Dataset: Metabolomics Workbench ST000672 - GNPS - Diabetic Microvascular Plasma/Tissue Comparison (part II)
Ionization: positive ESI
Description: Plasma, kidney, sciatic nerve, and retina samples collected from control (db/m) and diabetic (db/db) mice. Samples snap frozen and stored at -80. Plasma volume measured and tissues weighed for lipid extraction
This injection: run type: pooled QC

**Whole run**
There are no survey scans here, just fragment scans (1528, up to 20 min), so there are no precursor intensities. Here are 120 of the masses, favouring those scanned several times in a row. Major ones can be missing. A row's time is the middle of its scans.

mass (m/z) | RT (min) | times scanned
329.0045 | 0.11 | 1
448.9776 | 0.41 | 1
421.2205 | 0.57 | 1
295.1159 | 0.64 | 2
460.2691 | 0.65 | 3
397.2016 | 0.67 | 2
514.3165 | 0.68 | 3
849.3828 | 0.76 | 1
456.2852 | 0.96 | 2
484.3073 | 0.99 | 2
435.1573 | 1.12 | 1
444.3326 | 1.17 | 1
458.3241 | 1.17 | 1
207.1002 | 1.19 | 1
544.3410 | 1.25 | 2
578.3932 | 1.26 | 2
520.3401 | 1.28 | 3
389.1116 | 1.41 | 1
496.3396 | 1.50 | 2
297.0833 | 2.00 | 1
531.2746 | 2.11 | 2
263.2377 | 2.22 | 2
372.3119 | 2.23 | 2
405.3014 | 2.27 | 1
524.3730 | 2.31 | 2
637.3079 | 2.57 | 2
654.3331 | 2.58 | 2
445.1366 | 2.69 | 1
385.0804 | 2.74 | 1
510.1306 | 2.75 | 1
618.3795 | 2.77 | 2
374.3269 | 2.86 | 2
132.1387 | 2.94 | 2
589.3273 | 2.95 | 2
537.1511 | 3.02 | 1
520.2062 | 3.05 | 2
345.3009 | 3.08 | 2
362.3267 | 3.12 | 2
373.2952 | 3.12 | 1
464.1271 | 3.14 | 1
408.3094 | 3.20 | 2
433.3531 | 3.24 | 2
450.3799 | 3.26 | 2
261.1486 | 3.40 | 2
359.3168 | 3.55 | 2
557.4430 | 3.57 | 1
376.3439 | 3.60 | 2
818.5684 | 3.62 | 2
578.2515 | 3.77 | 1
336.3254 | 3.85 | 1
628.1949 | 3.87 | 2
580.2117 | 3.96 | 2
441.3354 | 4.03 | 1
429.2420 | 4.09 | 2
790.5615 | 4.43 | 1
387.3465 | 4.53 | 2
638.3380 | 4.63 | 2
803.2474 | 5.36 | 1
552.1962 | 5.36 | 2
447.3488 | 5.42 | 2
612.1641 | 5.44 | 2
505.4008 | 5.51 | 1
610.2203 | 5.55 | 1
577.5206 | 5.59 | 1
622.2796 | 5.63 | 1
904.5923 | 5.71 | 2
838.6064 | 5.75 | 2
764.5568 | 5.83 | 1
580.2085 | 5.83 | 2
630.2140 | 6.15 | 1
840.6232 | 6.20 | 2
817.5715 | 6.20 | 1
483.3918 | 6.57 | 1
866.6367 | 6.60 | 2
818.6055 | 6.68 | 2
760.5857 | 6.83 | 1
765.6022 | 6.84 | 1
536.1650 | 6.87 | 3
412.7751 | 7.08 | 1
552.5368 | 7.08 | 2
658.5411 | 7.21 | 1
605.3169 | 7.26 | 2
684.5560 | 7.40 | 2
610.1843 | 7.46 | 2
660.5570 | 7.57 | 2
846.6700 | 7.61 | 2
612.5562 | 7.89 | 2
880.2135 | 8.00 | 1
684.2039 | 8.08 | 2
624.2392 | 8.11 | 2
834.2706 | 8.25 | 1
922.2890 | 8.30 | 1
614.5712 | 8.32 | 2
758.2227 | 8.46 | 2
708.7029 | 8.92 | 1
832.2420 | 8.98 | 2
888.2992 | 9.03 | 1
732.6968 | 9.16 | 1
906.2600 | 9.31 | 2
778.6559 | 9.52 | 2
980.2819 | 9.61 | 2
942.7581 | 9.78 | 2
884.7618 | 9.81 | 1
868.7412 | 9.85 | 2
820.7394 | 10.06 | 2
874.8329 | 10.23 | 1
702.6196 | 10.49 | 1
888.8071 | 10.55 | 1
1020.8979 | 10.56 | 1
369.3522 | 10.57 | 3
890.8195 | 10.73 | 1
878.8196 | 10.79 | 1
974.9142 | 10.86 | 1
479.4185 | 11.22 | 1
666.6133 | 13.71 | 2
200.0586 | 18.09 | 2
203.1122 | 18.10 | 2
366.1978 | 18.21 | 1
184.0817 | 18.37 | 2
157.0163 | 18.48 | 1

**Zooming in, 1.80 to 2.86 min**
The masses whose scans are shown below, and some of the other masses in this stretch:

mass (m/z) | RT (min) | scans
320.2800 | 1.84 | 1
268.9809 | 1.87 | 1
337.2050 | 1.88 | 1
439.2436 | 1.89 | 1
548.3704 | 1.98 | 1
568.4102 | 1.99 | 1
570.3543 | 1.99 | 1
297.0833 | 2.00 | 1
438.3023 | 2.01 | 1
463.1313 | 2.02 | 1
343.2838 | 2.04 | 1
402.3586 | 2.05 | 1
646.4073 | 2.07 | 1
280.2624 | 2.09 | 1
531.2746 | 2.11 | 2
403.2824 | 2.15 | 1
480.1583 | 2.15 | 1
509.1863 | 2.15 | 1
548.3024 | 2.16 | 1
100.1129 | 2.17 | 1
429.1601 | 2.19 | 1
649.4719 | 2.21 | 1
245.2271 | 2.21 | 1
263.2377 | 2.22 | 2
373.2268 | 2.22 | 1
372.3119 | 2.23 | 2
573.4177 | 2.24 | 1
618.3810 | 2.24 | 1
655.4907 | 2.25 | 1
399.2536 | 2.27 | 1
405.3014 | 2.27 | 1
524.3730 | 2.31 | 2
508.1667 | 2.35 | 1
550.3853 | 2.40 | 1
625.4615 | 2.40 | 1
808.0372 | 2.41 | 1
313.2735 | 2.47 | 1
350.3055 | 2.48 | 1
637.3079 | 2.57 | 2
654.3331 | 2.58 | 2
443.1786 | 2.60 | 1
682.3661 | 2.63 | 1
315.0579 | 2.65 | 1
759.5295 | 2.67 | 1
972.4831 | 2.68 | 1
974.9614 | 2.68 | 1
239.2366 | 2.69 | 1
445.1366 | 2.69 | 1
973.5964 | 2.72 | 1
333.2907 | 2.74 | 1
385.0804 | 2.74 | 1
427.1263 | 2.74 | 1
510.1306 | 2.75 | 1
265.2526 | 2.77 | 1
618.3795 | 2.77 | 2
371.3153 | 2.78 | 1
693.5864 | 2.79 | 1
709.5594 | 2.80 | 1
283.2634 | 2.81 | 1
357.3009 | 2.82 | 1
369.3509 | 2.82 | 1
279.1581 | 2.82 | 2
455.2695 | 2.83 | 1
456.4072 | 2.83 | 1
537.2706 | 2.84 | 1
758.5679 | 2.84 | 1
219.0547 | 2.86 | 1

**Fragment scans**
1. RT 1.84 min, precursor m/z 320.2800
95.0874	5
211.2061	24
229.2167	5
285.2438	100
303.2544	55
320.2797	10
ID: Probably MG 14:0, C17H34O4, as [M+NH4]+. Confidence 0.76.
Peaks: m/z 320.2797 precursor; m/z 303.2544 C17H35O4+ (NH3 lost); m/z 285.2438 C17H33O3+ (H2O + NH3 lost); m/z 229.2167 C14H29O2+ (C3H9NO2 lost); m/z 211.2061 C14H27O+

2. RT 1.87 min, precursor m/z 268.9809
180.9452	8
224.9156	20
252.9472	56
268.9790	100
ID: Reads as inorganic or metal-containing ion. Confidence 0.80.

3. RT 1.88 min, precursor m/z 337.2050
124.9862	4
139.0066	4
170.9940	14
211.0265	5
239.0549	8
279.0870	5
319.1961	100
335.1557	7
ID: Mass differences fit H2O to 319.1961. Ranked ion formulas (unconfirmed): C16H33O5S+ 0.12; C19H30ClN2O+ 0.09; C18H30N2O2P+ 0.09. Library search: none.

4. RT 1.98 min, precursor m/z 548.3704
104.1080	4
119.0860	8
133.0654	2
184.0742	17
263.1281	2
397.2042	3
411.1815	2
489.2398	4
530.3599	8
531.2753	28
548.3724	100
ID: [M+H]+ of LPC 20:2, C28H54NO7P (rule-based lipid annotation). The chain is known only by its carbons and double bonds.
Peaks: m/z 548.3724 precursor; m/z 530.3599 C28H53NO6P+ (H2O lost); m/z 263.1281 C15H19O4+; m/z 184.0742 C5H15NO4P+; m/z 133.0654 C9H9O+; m/z 119.0860 C9H11+; m/z 104.1080 C5H14NO+

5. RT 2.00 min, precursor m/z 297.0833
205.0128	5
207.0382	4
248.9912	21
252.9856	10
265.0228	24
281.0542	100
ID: Reads as siloxane background ion. Confidence 0.95.

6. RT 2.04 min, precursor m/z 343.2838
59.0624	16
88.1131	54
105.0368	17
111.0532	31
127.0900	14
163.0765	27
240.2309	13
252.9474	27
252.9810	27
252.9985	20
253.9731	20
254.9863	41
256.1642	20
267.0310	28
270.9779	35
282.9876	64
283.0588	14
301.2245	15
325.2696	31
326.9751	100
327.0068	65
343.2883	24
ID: By mass alone: 88.1131 C5H14N+. Formula: undetermined. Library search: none.

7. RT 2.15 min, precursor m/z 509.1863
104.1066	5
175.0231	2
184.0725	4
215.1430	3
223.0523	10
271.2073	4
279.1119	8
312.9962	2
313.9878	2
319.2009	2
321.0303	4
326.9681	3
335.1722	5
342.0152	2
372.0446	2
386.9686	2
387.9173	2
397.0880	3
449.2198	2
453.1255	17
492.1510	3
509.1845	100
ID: Mass differences fit C4H8 to 453.1255. By mass alone: 104.1066 C5H14NO+. Formula: undetermined. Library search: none.

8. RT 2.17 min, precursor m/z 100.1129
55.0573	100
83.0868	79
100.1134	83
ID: Composition C6H14N+; not identified further.

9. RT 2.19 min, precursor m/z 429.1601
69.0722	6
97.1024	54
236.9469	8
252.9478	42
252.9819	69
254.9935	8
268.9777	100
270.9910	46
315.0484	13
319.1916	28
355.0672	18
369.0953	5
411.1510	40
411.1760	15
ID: Mass differences fit H2O to 411.1510. By mass alone: 97.1024 C7H13+. Formula: undetermined. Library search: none.

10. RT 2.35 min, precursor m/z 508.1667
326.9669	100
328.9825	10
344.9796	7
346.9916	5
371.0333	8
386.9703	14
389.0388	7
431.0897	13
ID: Formula: undetermined. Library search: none.

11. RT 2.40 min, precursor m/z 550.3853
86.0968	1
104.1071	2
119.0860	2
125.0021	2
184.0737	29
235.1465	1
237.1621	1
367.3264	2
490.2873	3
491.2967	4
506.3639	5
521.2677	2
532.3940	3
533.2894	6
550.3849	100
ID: Lipid: LPC 20:1 (C28H56NO7P, [M+H]+). The chain is known only by its carbons and double bonds.
Peaks: m/z 550.3849 precursor; m/z 506.3639 C26H53NO6P+ (C2H4O lost); m/z 237.1621 C11H26O3P+; m/z 235.1465 C11H24O3P+; m/z 184.0737 C5H15NO4P+; m/z 119.0860 C9H11+; m/z 104.1071 C5H14NO+; m/z 86.0968 C5H12N+

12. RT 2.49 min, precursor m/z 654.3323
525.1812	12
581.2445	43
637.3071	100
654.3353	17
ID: [M+NH4]+ of C33H50O8P2; best candidate, uncertain: CC(C)(C)c1ccc(OP2(=O)OCC3(CO2)COP(=O)(Oc2ccc(C(C)(C)C)cc2C(C)(C)C)OC3)c(C(C)(C)C)c1. Confidence 0.63.
Possible structures for C33H50O8P2 [M+NH4]+ (probability): CC(C)(C)c1ccc(OP2(=O)OCC3(CO2)COP(=O)(Oc2ccc(C(C)(C)C)cc2C(C)(C)C)OC3)c(C(C)(C)C)c1, p=0.63; something else, p=0.37
Peaks: m/z 654.3353 precursor; m/z 637.3071 C33H51O8P2+ (NH3 lost); m/z 581.2445 C29H43O8P2+ (C4H11N lost); m/z 525.1812 C25H35O8P2+

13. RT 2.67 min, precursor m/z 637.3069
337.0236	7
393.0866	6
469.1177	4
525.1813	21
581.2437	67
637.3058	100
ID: Comes out with scan 12, and together they fit one molecule, C33H50O8P2, as [M+NH4]+ there and [M+H]+ here. That would make the ion C33H51O8P2+.
Peaks: m/z 637.3058 precursor; m/z 581.2437 C29H43O8P2+ (C4H8 lost); m/z 525.1813 C25H35O8P2+; m/z 469.1177 C21H27O8P2+; m/z 393.0866 C15H23O8P2+

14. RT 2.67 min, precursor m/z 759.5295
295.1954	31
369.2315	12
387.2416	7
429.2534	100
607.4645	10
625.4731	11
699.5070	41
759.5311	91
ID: Mass differences fit C2H4O2 to 699.5070. Ranked ion formulas (unconfirmed): C40H76N2O9P+ 0.11. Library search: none.

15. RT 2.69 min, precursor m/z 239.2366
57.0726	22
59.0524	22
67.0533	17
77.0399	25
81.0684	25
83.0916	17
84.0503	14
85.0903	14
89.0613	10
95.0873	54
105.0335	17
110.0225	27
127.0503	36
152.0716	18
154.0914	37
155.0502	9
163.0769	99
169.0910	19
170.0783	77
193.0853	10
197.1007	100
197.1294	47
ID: Ion formula probably C16H31O+. This scan alone may not settle the call.

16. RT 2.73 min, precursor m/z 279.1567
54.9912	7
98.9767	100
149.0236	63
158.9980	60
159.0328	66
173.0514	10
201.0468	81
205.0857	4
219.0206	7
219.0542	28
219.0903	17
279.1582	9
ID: Likely calcium adduct ion: CaC10H27N2O4+. Confidence 0.73.

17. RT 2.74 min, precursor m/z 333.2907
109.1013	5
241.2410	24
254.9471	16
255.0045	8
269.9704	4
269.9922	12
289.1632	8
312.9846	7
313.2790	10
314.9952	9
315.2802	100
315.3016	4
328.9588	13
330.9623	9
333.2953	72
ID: Mass differences fit H2O to 315.2802. Ranked ion formulas (unconfirmed): C21H37N2O+ 0.87. Top candidate: [M+H]+ of C21H36N2O. If C21H37N2O+: assigned ions: 315.2802 C21H35N2+, 109.1013 C8H13+. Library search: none.

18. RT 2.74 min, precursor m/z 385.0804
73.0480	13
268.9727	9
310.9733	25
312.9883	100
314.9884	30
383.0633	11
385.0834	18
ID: Reads as inorganic or metal-containing ion. Confidence 0.80.

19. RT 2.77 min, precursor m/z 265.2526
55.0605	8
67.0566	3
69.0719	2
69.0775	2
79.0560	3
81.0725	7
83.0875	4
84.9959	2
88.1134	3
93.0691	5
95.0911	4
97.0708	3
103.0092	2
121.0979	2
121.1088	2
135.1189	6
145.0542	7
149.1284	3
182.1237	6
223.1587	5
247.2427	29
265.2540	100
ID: Composition C18H33O+; not identified further. Possibly formed in the source.

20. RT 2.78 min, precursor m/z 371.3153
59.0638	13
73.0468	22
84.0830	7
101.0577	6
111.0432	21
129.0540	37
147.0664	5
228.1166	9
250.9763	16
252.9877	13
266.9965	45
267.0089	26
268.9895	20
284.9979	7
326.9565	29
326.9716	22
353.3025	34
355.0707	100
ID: Reads as siloxane background ion. This scan alone may not settle the call. Confidence 0.93.

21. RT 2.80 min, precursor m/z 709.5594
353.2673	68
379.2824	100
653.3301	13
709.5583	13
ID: Ranked ion formulas (unconfirmed): C40H78NaO8+ 0.17. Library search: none.

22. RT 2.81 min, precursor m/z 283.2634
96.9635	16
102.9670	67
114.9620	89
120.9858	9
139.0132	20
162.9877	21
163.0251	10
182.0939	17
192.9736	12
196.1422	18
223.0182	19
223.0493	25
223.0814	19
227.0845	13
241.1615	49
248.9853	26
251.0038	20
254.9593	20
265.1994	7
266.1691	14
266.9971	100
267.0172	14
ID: Ion formula probably C18H35O2+. This scan alone may not settle the call. Some main peaks are unassigned, so the spectrum may be mixed.

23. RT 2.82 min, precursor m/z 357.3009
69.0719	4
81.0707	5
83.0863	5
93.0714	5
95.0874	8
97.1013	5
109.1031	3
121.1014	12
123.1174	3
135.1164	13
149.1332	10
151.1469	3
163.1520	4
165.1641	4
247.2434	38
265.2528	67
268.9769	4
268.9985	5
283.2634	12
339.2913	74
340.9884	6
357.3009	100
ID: [M+H]+ of MG 18:1, C21H40O4; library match, given at the level the spectrum supports. The chain is known only by its carbons and double bonds.
Peaks: m/z 357.3009 precursor; m/z 339.2913 C21H39O3+ (H2O lost); m/z 283.2634 C18H35O2+ (C3H6O2 lost); m/z 265.2528 C18H33O+ (C3H8O3 lost); m/z 247.2434 C18H31+; m/z 165.1641 C12H21+; m/z 149.1332 C11H17+; m/z 135.1164 C10H15+; m/z 123.1174 C9H15+; m/z 121.1014 C9H13+; m/z 97.1013 C7H13+; m/z 83.0863 C6H11+; m/z 81.0707 C6H9+

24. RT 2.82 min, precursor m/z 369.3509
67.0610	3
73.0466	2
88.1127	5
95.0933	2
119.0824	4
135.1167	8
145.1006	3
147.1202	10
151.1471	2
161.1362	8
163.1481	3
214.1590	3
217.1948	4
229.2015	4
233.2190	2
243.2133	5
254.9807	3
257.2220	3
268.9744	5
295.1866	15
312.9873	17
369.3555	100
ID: Composition C27H45+; not identified further. This scan alone may not settle the call.

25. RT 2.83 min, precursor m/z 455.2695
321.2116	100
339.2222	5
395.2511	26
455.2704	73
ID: Ion formula probably C28H36N2NaO2+. This ion alone may not settle the call. Confidence 0.55.
Peaks: m/z 455.2704 precursor; m/z 395.2511 C28H31N2+; m/z 321.2116 C22H27NO+•

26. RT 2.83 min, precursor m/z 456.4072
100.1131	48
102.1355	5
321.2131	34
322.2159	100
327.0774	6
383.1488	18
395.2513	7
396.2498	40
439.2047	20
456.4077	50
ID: Ion formula probably C27H54NO4+. This scan alone may not settle the call.

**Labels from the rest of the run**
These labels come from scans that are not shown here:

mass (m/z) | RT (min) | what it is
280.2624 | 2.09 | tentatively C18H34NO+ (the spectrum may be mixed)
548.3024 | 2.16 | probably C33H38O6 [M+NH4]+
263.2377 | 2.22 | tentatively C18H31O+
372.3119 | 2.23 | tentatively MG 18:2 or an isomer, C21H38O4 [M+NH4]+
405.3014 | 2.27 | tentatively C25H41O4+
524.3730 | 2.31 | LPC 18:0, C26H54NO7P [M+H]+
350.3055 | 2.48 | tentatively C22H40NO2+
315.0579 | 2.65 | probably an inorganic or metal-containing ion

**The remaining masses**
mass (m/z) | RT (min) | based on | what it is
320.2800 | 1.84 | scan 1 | likely MG 14:0, C17H34O4 [M+NH4]+
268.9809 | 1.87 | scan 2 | probably an inorganic or metal-containing ion
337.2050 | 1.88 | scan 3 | unassigned
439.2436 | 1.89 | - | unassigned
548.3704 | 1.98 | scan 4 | LPC 20:2, C28H54NO7P [M+H]+
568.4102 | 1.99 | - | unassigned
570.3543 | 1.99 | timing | probably [M+Na]+ of the molecule that gives 548.3704 (LPC 20:2)
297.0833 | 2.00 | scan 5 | probably a siloxane background ion
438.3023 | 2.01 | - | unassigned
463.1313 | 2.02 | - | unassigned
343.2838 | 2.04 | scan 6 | unassigned
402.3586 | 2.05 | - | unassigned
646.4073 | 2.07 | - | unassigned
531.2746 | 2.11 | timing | probably [M+H]+ of the molecule that gives 548.3024 (C33H38O6)
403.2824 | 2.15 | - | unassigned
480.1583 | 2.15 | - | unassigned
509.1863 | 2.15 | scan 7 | unassigned
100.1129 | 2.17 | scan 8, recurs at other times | probably C6H14N+ (perhaps background, or a peak's tail)
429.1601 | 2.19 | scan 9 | unassigned
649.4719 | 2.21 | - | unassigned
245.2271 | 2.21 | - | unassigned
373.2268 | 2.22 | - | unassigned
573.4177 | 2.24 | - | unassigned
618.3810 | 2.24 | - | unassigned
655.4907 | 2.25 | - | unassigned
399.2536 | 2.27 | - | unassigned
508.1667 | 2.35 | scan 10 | unassigned
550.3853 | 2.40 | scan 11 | LPC 20:1, C28H56NO7P [M+H]+
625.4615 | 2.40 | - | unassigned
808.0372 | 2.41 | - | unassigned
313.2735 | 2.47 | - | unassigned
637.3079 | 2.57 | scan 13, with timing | probably [M+H]+ of the molecule that gives 654.3331 (C33H50O8P2), usually a lab contaminant
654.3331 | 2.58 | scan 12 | tentatively CC(C)(C)c1ccc(OP2(=O)OCC3(CO2)COP(=O)(Oc2ccc(C(C)(C)C)cc2C(C)(C)C)OC3)c(C(C)(C)C)c1, C33H50O8P2 [M+NH4]+, usually a lab contaminant
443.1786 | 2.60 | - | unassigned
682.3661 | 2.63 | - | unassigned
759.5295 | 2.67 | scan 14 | unassigned
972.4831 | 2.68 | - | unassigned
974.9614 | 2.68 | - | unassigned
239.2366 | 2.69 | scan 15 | tentatively C16H31O+, in a PEG-type series, so probably a contaminant
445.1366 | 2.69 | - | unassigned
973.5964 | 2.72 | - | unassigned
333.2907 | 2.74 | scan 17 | unassigned
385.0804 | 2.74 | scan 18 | probably an inorganic or metal-containing ion
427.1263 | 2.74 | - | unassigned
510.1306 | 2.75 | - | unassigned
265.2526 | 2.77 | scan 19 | probably C18H33O+
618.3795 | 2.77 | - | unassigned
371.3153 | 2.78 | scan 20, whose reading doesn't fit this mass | likely an ethoxylated polymer, one of a series with steps of C2H4O
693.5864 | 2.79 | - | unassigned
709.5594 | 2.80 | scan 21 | unassigned
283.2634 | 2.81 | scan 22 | tentatively C18H35O2+ (the spectrum may be mixed), in a PEG-type series, so probably a contaminant
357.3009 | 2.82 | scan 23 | putatively MG 18:1, C21H40O4 [M+H]+
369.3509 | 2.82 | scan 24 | probably C27H45+
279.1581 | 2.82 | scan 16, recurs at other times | probably a calcium adduct ion (perhaps background, or a peak's tail)
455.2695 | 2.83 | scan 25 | tentatively C28H36N2NaO2+
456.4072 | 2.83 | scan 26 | tentatively C27H54NO4+
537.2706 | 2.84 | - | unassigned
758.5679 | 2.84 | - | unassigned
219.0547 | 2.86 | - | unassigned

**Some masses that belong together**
- At 1.98 min, 2 masses probably come from one molecule, LPC 20:2 (C28H54NO7P): 548.3704 [M+H]+ and 570.3543 [M+Na]+.
- At 2.16 min, 2 masses probably come from one molecule, C33H38O6: 548.3024 [M+NH4]+ and 531.2746 [M+H]+.
- At 2.58 min, 2 masses probably come from one molecule, tentatively CC(C)(C)c1ccc(OP2(=O)OCC3(CO2)COP(=O)(Oc2ccc(C(C)(C)C)cc2C(C)(C)C)OC3)c(C(C)(C)C)c1 (C33H50O8P2), usually a lab contaminant: 654.3331 [M+NH4]+ and 637.3079 [M+H]+.